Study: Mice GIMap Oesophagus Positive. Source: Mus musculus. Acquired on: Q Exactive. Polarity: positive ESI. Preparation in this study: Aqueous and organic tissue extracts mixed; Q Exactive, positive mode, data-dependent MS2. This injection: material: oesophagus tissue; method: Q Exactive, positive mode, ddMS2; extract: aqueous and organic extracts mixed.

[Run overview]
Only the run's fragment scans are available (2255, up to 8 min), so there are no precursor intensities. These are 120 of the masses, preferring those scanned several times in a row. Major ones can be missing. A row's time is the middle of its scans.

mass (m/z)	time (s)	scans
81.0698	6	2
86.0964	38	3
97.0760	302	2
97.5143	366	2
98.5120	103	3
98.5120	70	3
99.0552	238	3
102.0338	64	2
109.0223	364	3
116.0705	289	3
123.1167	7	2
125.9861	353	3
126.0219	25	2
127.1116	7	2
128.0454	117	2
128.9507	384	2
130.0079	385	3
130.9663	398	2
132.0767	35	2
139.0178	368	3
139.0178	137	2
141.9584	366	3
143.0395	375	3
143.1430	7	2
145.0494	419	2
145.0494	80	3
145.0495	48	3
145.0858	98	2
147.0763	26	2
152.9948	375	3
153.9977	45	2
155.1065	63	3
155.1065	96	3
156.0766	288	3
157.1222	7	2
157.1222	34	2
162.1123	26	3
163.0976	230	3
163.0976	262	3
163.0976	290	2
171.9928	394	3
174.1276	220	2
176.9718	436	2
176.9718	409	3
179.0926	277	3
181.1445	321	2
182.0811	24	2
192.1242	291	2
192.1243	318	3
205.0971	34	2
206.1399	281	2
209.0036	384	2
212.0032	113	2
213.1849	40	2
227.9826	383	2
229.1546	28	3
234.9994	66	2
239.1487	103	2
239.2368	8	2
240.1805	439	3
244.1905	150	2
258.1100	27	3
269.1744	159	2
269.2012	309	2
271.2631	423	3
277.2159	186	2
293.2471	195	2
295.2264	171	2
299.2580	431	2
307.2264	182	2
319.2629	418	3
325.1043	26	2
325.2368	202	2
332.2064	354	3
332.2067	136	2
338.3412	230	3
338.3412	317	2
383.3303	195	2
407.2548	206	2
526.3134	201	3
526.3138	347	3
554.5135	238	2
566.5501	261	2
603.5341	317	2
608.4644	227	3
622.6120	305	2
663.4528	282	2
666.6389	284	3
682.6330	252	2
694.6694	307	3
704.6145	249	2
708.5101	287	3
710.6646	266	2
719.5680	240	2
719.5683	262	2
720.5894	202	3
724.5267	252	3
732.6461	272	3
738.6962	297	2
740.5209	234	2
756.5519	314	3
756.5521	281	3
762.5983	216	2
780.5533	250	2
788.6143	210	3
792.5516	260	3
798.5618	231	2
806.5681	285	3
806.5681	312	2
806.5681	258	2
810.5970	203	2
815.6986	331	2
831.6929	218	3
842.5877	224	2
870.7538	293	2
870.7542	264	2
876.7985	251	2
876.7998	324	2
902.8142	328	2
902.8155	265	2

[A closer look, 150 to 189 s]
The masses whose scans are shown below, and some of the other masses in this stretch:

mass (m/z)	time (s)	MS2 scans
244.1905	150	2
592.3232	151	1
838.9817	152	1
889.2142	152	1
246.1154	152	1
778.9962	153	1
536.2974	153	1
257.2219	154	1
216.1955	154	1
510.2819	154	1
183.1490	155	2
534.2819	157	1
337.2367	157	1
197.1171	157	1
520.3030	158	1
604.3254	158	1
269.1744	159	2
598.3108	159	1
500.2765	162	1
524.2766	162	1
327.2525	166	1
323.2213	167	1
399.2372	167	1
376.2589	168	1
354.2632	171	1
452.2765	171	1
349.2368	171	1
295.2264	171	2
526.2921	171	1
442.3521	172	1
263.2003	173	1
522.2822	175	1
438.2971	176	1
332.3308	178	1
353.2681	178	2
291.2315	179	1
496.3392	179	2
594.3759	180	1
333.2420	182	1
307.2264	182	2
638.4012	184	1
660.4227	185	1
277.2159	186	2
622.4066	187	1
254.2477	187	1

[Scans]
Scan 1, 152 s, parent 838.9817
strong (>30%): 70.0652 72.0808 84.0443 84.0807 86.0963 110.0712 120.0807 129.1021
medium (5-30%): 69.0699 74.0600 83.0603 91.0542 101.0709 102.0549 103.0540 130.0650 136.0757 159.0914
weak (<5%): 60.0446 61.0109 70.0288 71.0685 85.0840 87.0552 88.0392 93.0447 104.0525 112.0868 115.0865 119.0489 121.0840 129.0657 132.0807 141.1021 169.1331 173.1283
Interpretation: Small ions: 159.0914 C10H11N2+, 136.0757 C8H10NO+, 130.0650 C9H8N+, 129.1021 C6H13N2O+, 120.0807 C8H10N+, 110.0712 C5H8N3+, 103.0540 C8H7+, 102.0549 C4H8NO2+, 101.0709 C4H9N2O+, 91.0542 C7H7+, 86.0963 C5H12N+, 84.0807 C5H10N+, 84.0443 C4H6NO+, 83.0603 C4H7N2+, 74.0600 C3H8NO+, 72.0808 C4H10N+, 70.0652 C4H8N+, 69.0699 C5H9+. Possible markers: 136.0757 (tyrosine immonium), 120.0807 (phenylalanine immonium), 110.0712 (histidine immonium).

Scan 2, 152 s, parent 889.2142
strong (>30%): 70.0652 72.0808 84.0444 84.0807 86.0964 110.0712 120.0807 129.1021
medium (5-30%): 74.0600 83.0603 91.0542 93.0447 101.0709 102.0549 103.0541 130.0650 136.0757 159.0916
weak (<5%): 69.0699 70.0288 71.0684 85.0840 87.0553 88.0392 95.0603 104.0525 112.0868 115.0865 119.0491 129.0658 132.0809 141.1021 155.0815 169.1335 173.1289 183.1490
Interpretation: Small ions: 159.0916 C10H11N2+, 136.0757 C8H10NO+, 130.0650 C9H8N+, 129.1021 C6H13N2O+, 120.0807 C8H10N+, 110.0712 C5H8N3+, 103.0541 C8H7+, 102.0549 C4H8NO2+, 101.0709 C4H9N2O+, 93.0447 C5H5N2+, 91.0542 C7H7+, 86.0964 C5H12N+, 84.0807 C5H10N+, 84.0444 C4H6NO+, 83.0603 C4H7N2+, 74.0600 C3H8NO+, 72.0808 C4H10N+, 70.0652 C4H8N+. Possible markers: 136.0757 (tyrosine immonium), 120.0807 (phenylalanine immonium), 110.0712 (histidine immonium).

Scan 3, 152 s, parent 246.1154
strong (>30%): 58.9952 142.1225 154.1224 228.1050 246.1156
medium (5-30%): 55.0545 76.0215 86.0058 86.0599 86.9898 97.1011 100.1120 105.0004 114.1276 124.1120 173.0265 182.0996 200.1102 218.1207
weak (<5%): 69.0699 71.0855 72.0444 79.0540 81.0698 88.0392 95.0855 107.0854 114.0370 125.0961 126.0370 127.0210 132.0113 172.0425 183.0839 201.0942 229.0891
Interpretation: The ion is C11H20NO3S+. Estimated probability 0.98.
Peak assignments: m/z 55.0545 C4H7+; m/z 58.9952 C2H3S+; m/z 69.0699 C5H9+; m/z 71.0855 C5H11+; m/z 72.0444 C3H6NO+; m/z 76.0215 C2H6NS+; m/z 79.0540 C6H7+; m/z 81.0698 C6H9+; m/z 86.0058 C3H4NS+; m/z 86.0599 C4H8NO+; m/z 86.9898 C3H3OS+; m/z 88.0392 C3H6NO2+; m/z 95.0855 C7H11+; m/z 97.1011 C7H13+; m/z 100.1120 C6H14N+; m/z 105.0004 C3H5O2S+; m/z 107.0854 C8H11+; m/z 114.0370 C5H8NS+; m/z 114.1276 C7H16N+; m/z 124.1120 C8H14N+; m/z 125.0961 C8H13O+; m/z 126.0370 C6H8NS+; m/z 127.0210 C6H7OS+; m/z 132.0113 C4H6NO2S+; m/z 142.1225 C8H16NO+; m/z 154.1224 C9H16NO+ (loss of C2H4O2S); m/z 172.0425 C7H10NO2S+ (loss of C4H10O); m/z 173.0265 C7H9O3S+ (loss of C4H11N); m/z 182.0996 C10H16NS+ (loss of CH2O2 + H2O); m/z 183.0839 C10H15OS+ (loss of CH5NO2); m/z 200.1102 C10H18NOS+ (loss of CH2O2); m/z 201.0942 C10H17O2S+ (loss of CH3NO); m/z 218.1207 C10H20NO2S+ (loss of CO); m/z 228.1050 C11H18NO2S+ (loss of H2O); m/z 229.0891 C11H17O3S+ (loss of NH3); m/z 246.1156 precursor

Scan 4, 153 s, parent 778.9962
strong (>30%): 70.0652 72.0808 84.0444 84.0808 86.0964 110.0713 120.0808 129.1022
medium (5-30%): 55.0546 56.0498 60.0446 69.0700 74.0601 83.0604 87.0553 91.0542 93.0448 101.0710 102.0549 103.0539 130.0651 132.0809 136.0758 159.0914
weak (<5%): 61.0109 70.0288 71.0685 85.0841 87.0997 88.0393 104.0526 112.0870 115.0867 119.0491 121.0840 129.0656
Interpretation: Small ions: 159.0914 C10H11N2+, 136.0758 C8H10NO+, 132.0809 C9H10N+, 130.0651 C9H8N+, 129.1022 C6H13N2O+, 120.0808 C8H10N+, 110.0713 C5H8N3+, 103.0539 C8H7+, 102.0549 C4H8NO2+, 101.0710 C4H9N2O+, 93.0448 C5H5N2+, 91.0542 C7H7+, 87.0553 C3H7N2O+, 86.0964 C5H12N+, 84.0808 C5H10N+, 84.0444 C4H6NO+, 83.0604 C4H7N2+, 74.0601 C3H8NO+, 72.0808 C4H10N+, 70.0652 C4H8N+, 69.0700 C5H9+, 60.0446 C2H6NO+, 56.0498 C3H6N+, 55.0546 C4H7+. Possible markers: 136.0758 (tyrosine immonium), 120.0808 (phenylalanine immonium), 110.0713 (histidine immonium).

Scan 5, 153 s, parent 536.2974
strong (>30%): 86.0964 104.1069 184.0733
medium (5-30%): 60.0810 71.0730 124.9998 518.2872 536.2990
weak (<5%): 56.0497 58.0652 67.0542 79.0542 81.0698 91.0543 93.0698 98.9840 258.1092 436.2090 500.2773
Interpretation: Mass differences fit H2O to 518.2872. Ranked ion formulas (unconfirmed): C25H47NO9P+ 0.67; C30H43NNaO6+ 0.17; C27H47KNO7+ 0.16. The first would be C25H46NO9P as [M+H]+. Assuming C25H47NO9P+: peaks explained: 518.2872 C25H45NO8P+, 184.0733 C5H15NO4P+, 124.9998 C2H6O4P+, 104.1069 C5H14NO+, 86.0964 C5H12N+, 60.0810 C3H10N+.

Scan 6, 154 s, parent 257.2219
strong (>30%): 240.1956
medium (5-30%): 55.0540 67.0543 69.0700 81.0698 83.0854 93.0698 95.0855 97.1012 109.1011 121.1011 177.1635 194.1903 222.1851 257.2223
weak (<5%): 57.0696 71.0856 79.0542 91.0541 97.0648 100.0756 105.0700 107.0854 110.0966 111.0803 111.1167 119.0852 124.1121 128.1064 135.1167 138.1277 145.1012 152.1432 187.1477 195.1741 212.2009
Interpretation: Ion C14H29N2O2+, likely [M+H]+ of C14H28N2O2; structure open. Estimated probability 0.78. Likely class: Fatty Acyls.
Peak assignments: m/z 55.0540 C4H7+; m/z 57.0696 C4H9+; m/z 67.0543 C5H7+; m/z 69.0700 C5H9+; m/z 79.0542 C6H7+; m/z 81.0698 C6H9+; m/z 83.0854 C6H11+; m/z 93.0698 C7H9+; m/z 95.0855 C7H11+; m/z 97.1012 C7H13+; m/z 107.0854 C8H11+; m/z 109.1011 C8H13+; m/z 121.1011 C9H13+; m/z 135.1167 C10H15+; m/z 138.1277 C9H16N+; m/z 177.1635 C13H21+; m/z 194.1903 C13H24N+ (loss of CH5NO2); m/z 222.1851 C14H24NO+ (loss of H2O + NH3); m/z 240.1956 C14H26NO2+ (loss of NH3); m/z 257.2223 precursor
Structure candidates, most likely first: tetradecanediamide, NC(=O)CCCCCCCCCCCCC(N)=O as [M+H]+ (0.44); 13-cyanotridecanoic acid, N#CCCCCCCCCCCCCC(=O)O as [M+NH4]+ (0.07); not listed (0.49)

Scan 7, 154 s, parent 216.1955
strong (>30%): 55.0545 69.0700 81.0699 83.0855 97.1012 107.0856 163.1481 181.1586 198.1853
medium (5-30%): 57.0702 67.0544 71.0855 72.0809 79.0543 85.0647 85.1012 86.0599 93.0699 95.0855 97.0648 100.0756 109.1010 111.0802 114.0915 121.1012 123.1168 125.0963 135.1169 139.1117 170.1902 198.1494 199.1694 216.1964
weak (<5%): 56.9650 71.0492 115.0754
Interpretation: The ion is C12H26NO2+. Estimated probability 1.00.
Peak assignments: m/z 55.0545 C4H7+; m/z 57.0702 C4H9+; m/z 67.0544 C5H7+; m/z 69.0700 C5H9+; m/z 71.0855 C5H11+; m/z 72.0809 C4H10N+; m/z 79.0543 C6H7+; m/z 81.0699 C6H9+; m/z 83.0855 C6H11+; m/z 85.0647 C5H9O+; m/z 85.1012 C6H13+; m/z 86.0599 C4H8NO+; m/z 93.0699 C7H9+; m/z 95.0855 C7H11+; m/z 97.0648 C6H9O+; m/z 97.1012 C7H13+; m/z 100.0756 C5H10NO+; m/z 107.0856 C8H11+; m/z 109.1010 C8H13+; m/z 111.0802 C7H11O+; m/z 114.0915 C6H12NO+; m/z 121.1012 C9H13+; m/z 123.1168 C9H15+; m/z 135.1169 C10H15+; m/z 139.1117 C9H15O+; m/z 163.1481 C12H19+ (loss of 2 H2O + NH3); m/z 170.1902 C11H24N+ (loss of CH2O2); m/z 181.1586 C12H21O+ (loss of H2O + NH3); m/z 198.1853 C12H24NO+ (loss of H2O); m/z 199.1694 C12H23O2+ (loss of NH3); m/z 216.1964 precursor

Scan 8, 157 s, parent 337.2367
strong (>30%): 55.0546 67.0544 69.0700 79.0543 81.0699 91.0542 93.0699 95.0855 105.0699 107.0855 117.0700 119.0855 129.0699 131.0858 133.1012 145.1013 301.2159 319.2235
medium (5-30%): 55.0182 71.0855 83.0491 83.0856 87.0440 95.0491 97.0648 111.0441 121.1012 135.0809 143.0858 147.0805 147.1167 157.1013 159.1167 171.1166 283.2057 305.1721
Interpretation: C20H34O5, [M+H-H2O]+: alprostadil or an isomer (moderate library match). CCCCCC(O)C=CC1C(O)CC(=O)C1CCCCCCC(=O)O.
Peak assignments: m/z 55.0182 C3H3O+; m/z 55.0546 C4H7+; m/z 67.0544 C5H7+; m/z 69.0700 C5H9+; m/z 79.0543 C6H7+; m/z 81.0699 C6H9+; m/z 83.0491 C5H7O+; m/z 83.0856 C6H11+; m/z 91.0542 C7H7+; m/z 93.0699 C7H9+; m/z 95.0491 C6H7O+; m/z 95.0855 C7H11+; m/z 105.0699 C8H9+; m/z 107.0855 C8H11+; m/z 117.0700 C9H9+; m/z 119.0855 C9H11+; m/z 121.1012 C9H13+; m/z 129.0699 C10H9+; m/z 131.0858 C10H11+; m/z 133.1012 C10H13+; m/z 143.0858 C11H11+; m/z 145.1013 C11H13+; m/z 147.0805 C10H11O+; m/z 147.1167 C11H15+; m/z 157.1013 C12H13+; m/z 159.1167 C12H15+; m/z 283.2057 C20H27O+ (loss of 3 H2O); m/z 301.2159 C20H29O2+ (loss of 2 H2O)

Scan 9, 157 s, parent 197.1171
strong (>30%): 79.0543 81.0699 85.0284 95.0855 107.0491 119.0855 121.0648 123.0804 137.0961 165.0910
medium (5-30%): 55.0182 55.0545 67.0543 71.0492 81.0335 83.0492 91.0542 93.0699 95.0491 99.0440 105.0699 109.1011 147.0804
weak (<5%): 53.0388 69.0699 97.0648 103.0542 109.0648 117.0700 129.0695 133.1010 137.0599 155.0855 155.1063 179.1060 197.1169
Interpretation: The ion is C11H17O3+. Estimated probability 1.00.
Peak assignments: m/z 55.0182 C3H3O+; m/z 55.0545 C4H7+; m/z 67.0543 C5H7+; m/z 71.0492 C4H7O+; m/z 79.0543 C6H7+; m/z 81.0335 C5H5O+; m/z 81.0699 C6H9+; m/z 83.0492 C5H7O+; m/z 85.0284 C4H5O2+; m/z 91.0542 C7H7+; m/z 93.0699 C7H9+; m/z 95.0491 C6H7O+; m/z 95.0855 C7H11+; m/z 97.0648 C6H9O+; m/z 99.0440 C5H7O2+ (loss of C6H10O); m/z 105.0699 C8H9+ (loss of C3H8O3); m/z 107.0491 C7H7O+ (loss of C4H10O2); m/z 109.0648 C7H9O+ (loss of C4H8O2); m/z 109.1011 C8H13+ (loss of C3H4O3); m/z 119.0855 C9H11+ (loss of C2H6O3); m/z 121.0648 C8H9O+ (loss of C3H8O2); m/z 123.0804 C8H11O+ (loss of C3H6O2); m/z 137.0961 C9H13O+ (loss of C2H4O2); m/z 147.0804 C10H11O+; m/z 165.0910 C10H13O2+ (loss of CH4O); m/z 197.1169 precursor

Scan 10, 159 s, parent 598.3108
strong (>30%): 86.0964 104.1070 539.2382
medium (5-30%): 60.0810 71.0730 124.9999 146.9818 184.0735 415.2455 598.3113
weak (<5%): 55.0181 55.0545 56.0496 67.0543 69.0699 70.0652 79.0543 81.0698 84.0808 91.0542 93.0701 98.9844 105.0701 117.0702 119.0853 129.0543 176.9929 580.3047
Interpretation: Tentative composition C28H50NNaO9P+. Estimated probability 0.59.
Peak assignments: m/z 60.0810 C3H10N+; m/z 86.0964 C5H12N+; m/z 91.0542 C7H7+; m/z 104.1070 C5H14NO+; m/z 146.9818 C2H5NaO4P+; m/z 539.2382 C25H41NaO9P+ (loss of C3H9N); m/z 598.3113 precursor

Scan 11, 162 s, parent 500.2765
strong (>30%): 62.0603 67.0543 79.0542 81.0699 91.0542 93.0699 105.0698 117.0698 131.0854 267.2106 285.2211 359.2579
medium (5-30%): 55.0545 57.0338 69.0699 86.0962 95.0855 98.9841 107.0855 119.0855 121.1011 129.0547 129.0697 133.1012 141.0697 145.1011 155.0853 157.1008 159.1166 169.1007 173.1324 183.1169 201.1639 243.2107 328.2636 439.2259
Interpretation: Likely the lipid LPE 20:5 (C25H42NO7P, [M+H]+). Estimated probability 0.84.
Peak assignments: m/z 55.0545 C4H7+; m/z 57.0338 C3H5O+; m/z 62.0603 C2H8NO+; m/z 67.0543 C5H7+; m/z 69.0699 C5H9+; m/z 79.0542 C6H7+; m/z 81.0699 C6H9+; m/z 86.0962 C5H12N+; m/z 91.0542 C7H7+; m/z 93.0699 C7H9+; m/z 95.0855 C7H11+; m/z 98.9841 H4O4P+; m/z 105.0698 C8H9+; m/z 107.0855 C8H11+; m/z 117.0698 C9H9+; m/z 119.0855 C9H11+; m/z 121.1011 C9H13+; m/z 129.0547 C6H9O3+; m/z 129.0697 C10H9+; m/z 131.0854 C10H11+; m/z 133.1012 C10H13+; m/z 141.0697 C11H9+; m/z 145.1011 C11H13+; m/z 155.0853 C12H11+; m/z 157.1008 C12H13+; m/z 159.1166 C12H15+; m/z 169.1007 C13H13+; m/z 173.1324 C13H17+; m/z 183.1169 C14H15+; m/z 201.1639 C15H21+; m/z 243.2107 C18H27+; m/z 267.2106 C20H27+; m/z 285.2211 C20H29O+; m/z 328.2636 C22H34NO+; m/z 359.2579 C23H35O3+

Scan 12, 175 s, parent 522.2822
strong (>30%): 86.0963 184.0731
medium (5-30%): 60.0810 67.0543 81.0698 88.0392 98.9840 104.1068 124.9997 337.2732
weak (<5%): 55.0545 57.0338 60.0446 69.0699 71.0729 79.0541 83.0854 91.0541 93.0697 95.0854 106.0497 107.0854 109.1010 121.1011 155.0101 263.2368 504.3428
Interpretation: Likely the lipid LPS 18:2 (C24H44NO9P, [M+H]+). A better scan would help confirm this. Estimated probability 0.79.
Peak assignments: m/z 60.0810 C3H10N+; m/z 67.0543 C5H7+; m/z 81.0698 C6H9+; m/z 86.0963 C5H12N+; m/z 88.0392 C3H6NO2+; m/z 95.0854 C7H11+; m/z 98.9840 H4O4P+; m/z 104.1068 C5H14NO+; m/z 106.0497 C3H8NO3+; m/z 124.9997 C2H6O4P+; m/z 184.0731 C5H15NO4P+; m/z 337.2732 C21H37O3+

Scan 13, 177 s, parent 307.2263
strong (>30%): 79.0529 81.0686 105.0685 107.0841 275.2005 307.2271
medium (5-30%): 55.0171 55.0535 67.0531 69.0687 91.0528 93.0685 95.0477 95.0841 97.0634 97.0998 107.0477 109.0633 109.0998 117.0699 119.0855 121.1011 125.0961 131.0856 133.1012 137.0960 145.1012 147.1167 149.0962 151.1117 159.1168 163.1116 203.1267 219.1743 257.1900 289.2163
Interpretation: The ion is C19H31O3+.

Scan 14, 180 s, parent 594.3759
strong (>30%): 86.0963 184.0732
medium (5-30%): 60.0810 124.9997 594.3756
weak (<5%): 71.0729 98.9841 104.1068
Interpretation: Likely the lipid PC 21:1;O (C29H57NO9P, [M]+). Estimated probability 0.76.
Peak assignments: m/z 60.0810 C3H10N+; m/z 86.0963 C5H12N+; m/z 124.9997 C2H6O4P+; m/z 184.0732 C5H15NO4P+; m/z 594.3756 precursor

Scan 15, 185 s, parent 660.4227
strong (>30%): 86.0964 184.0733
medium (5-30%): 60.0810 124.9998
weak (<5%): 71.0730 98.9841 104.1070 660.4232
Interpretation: A weak lead: PC 26:2;O2, C34H64NO10P, [M+H-H2O]+. Estimated probability 0.51.
Peak assignments: m/z 60.0810 C3H10N+; m/z 86.0964 C5H12N+; m/z 124.9998 C2H6O4P+; m/z 184.0733 C5H15NO4P+; m/z 660.4232 precursor

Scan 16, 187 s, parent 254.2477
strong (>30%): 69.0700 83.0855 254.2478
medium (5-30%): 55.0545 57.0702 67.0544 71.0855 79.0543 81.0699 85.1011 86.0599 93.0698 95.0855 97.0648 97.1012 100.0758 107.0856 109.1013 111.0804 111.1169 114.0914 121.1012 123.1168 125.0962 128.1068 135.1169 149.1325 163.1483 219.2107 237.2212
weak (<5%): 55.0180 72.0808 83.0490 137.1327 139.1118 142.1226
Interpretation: Ion C16H32NO+, likely [M+H]+ of C16H31NO; structure open. Estimated probability 0.75.
Peak assignments: m/z 55.0180 C3H3O+; m/z 55.0545 C4H7+; m/z 57.0702 C4H9+; m/z 67.0544 C5H7+; m/z 69.0700 C5H9+; m/z 71.0855 C5H11+; m/z 72.0808 C4H10N+; m/z 79.0543 C6H7+; m/z 81.0699 C6H9+; m/z 83.0490 C5H7O+; m/z 83.0855 C6H11+; m/z 85.1011 C6H13+; m/z 86.0599 C4H8NO+; m/z 93.0698 C7H9+; m/z 95.0855 C7H11+; m/z 97.0648 C6H9O+; m/z 97.1012 C7H13+; m/z 100.0758 C5H10NO+; m/z 107.0856 C8H11+; m/z 109.1013 C8H13+; m/z 111.0804 C7H11O+; m/z 111.1169 C8H15+; m/z 114.0914 C6H12NO+; m/z 121.1012 C9H13+; m/z 123.1168 C9H15+; m/z 125.0962 C8H13O+; m/z 128.1068 C7H14NO+; m/z 135.1169 C10H15+; m/z 137.1327 C10H17+; m/z 139.1118 C9H15O+; m/z 142.1226 C8H16NO+; m/z 219.2107 C16H27+ (loss of H2O + NH3); m/z 237.2212 C16H29O+ (loss of NH3); m/z 254.2478 precursor

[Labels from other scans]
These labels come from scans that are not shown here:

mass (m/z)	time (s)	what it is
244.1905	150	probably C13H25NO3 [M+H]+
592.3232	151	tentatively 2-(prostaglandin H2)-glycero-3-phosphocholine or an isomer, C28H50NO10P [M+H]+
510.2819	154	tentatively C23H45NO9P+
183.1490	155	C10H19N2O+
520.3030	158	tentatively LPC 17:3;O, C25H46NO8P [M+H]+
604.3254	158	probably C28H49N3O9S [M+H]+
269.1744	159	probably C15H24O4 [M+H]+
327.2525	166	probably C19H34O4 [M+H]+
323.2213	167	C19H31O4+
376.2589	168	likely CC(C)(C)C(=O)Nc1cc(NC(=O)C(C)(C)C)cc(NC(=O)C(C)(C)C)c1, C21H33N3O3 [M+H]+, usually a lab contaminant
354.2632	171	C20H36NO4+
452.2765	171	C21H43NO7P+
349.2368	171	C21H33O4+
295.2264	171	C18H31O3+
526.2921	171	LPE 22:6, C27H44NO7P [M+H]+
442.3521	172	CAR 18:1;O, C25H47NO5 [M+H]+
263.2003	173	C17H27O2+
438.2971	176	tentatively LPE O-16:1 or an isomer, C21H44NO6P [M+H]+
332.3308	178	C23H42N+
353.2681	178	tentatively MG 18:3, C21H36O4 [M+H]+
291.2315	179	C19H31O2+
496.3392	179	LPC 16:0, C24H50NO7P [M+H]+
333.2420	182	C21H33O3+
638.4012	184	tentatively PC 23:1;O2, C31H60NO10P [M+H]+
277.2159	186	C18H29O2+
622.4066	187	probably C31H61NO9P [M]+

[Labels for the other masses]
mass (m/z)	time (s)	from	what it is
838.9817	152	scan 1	unknown
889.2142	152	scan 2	unknown
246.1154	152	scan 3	C11H20NO3S+
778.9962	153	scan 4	unknown
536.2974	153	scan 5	unknown
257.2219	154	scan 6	probably C14H28N2O2 [M+H]+
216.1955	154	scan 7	C12H26NO2+
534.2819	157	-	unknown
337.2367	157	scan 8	tentatively alprostadil or an isomer, C20H34O5 [M+H-H2O]+
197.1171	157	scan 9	C11H17O3+
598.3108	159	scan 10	tentatively C28H50NNaO9P+
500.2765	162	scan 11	likely LPE 20:5, C25H42NO7P [M+H]+
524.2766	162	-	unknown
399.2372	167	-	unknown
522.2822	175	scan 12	likely LPS 18:2, C24H44NO9P [M+H]+
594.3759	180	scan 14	likely PC 21:1;O, C29H57NO9P [M]+
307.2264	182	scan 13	probably C19H31O3+
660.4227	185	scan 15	tentatively PC 26:2;O2, C34H64NO10P [M+H-H2O]+
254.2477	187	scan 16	probably C16H31NO [M+H]+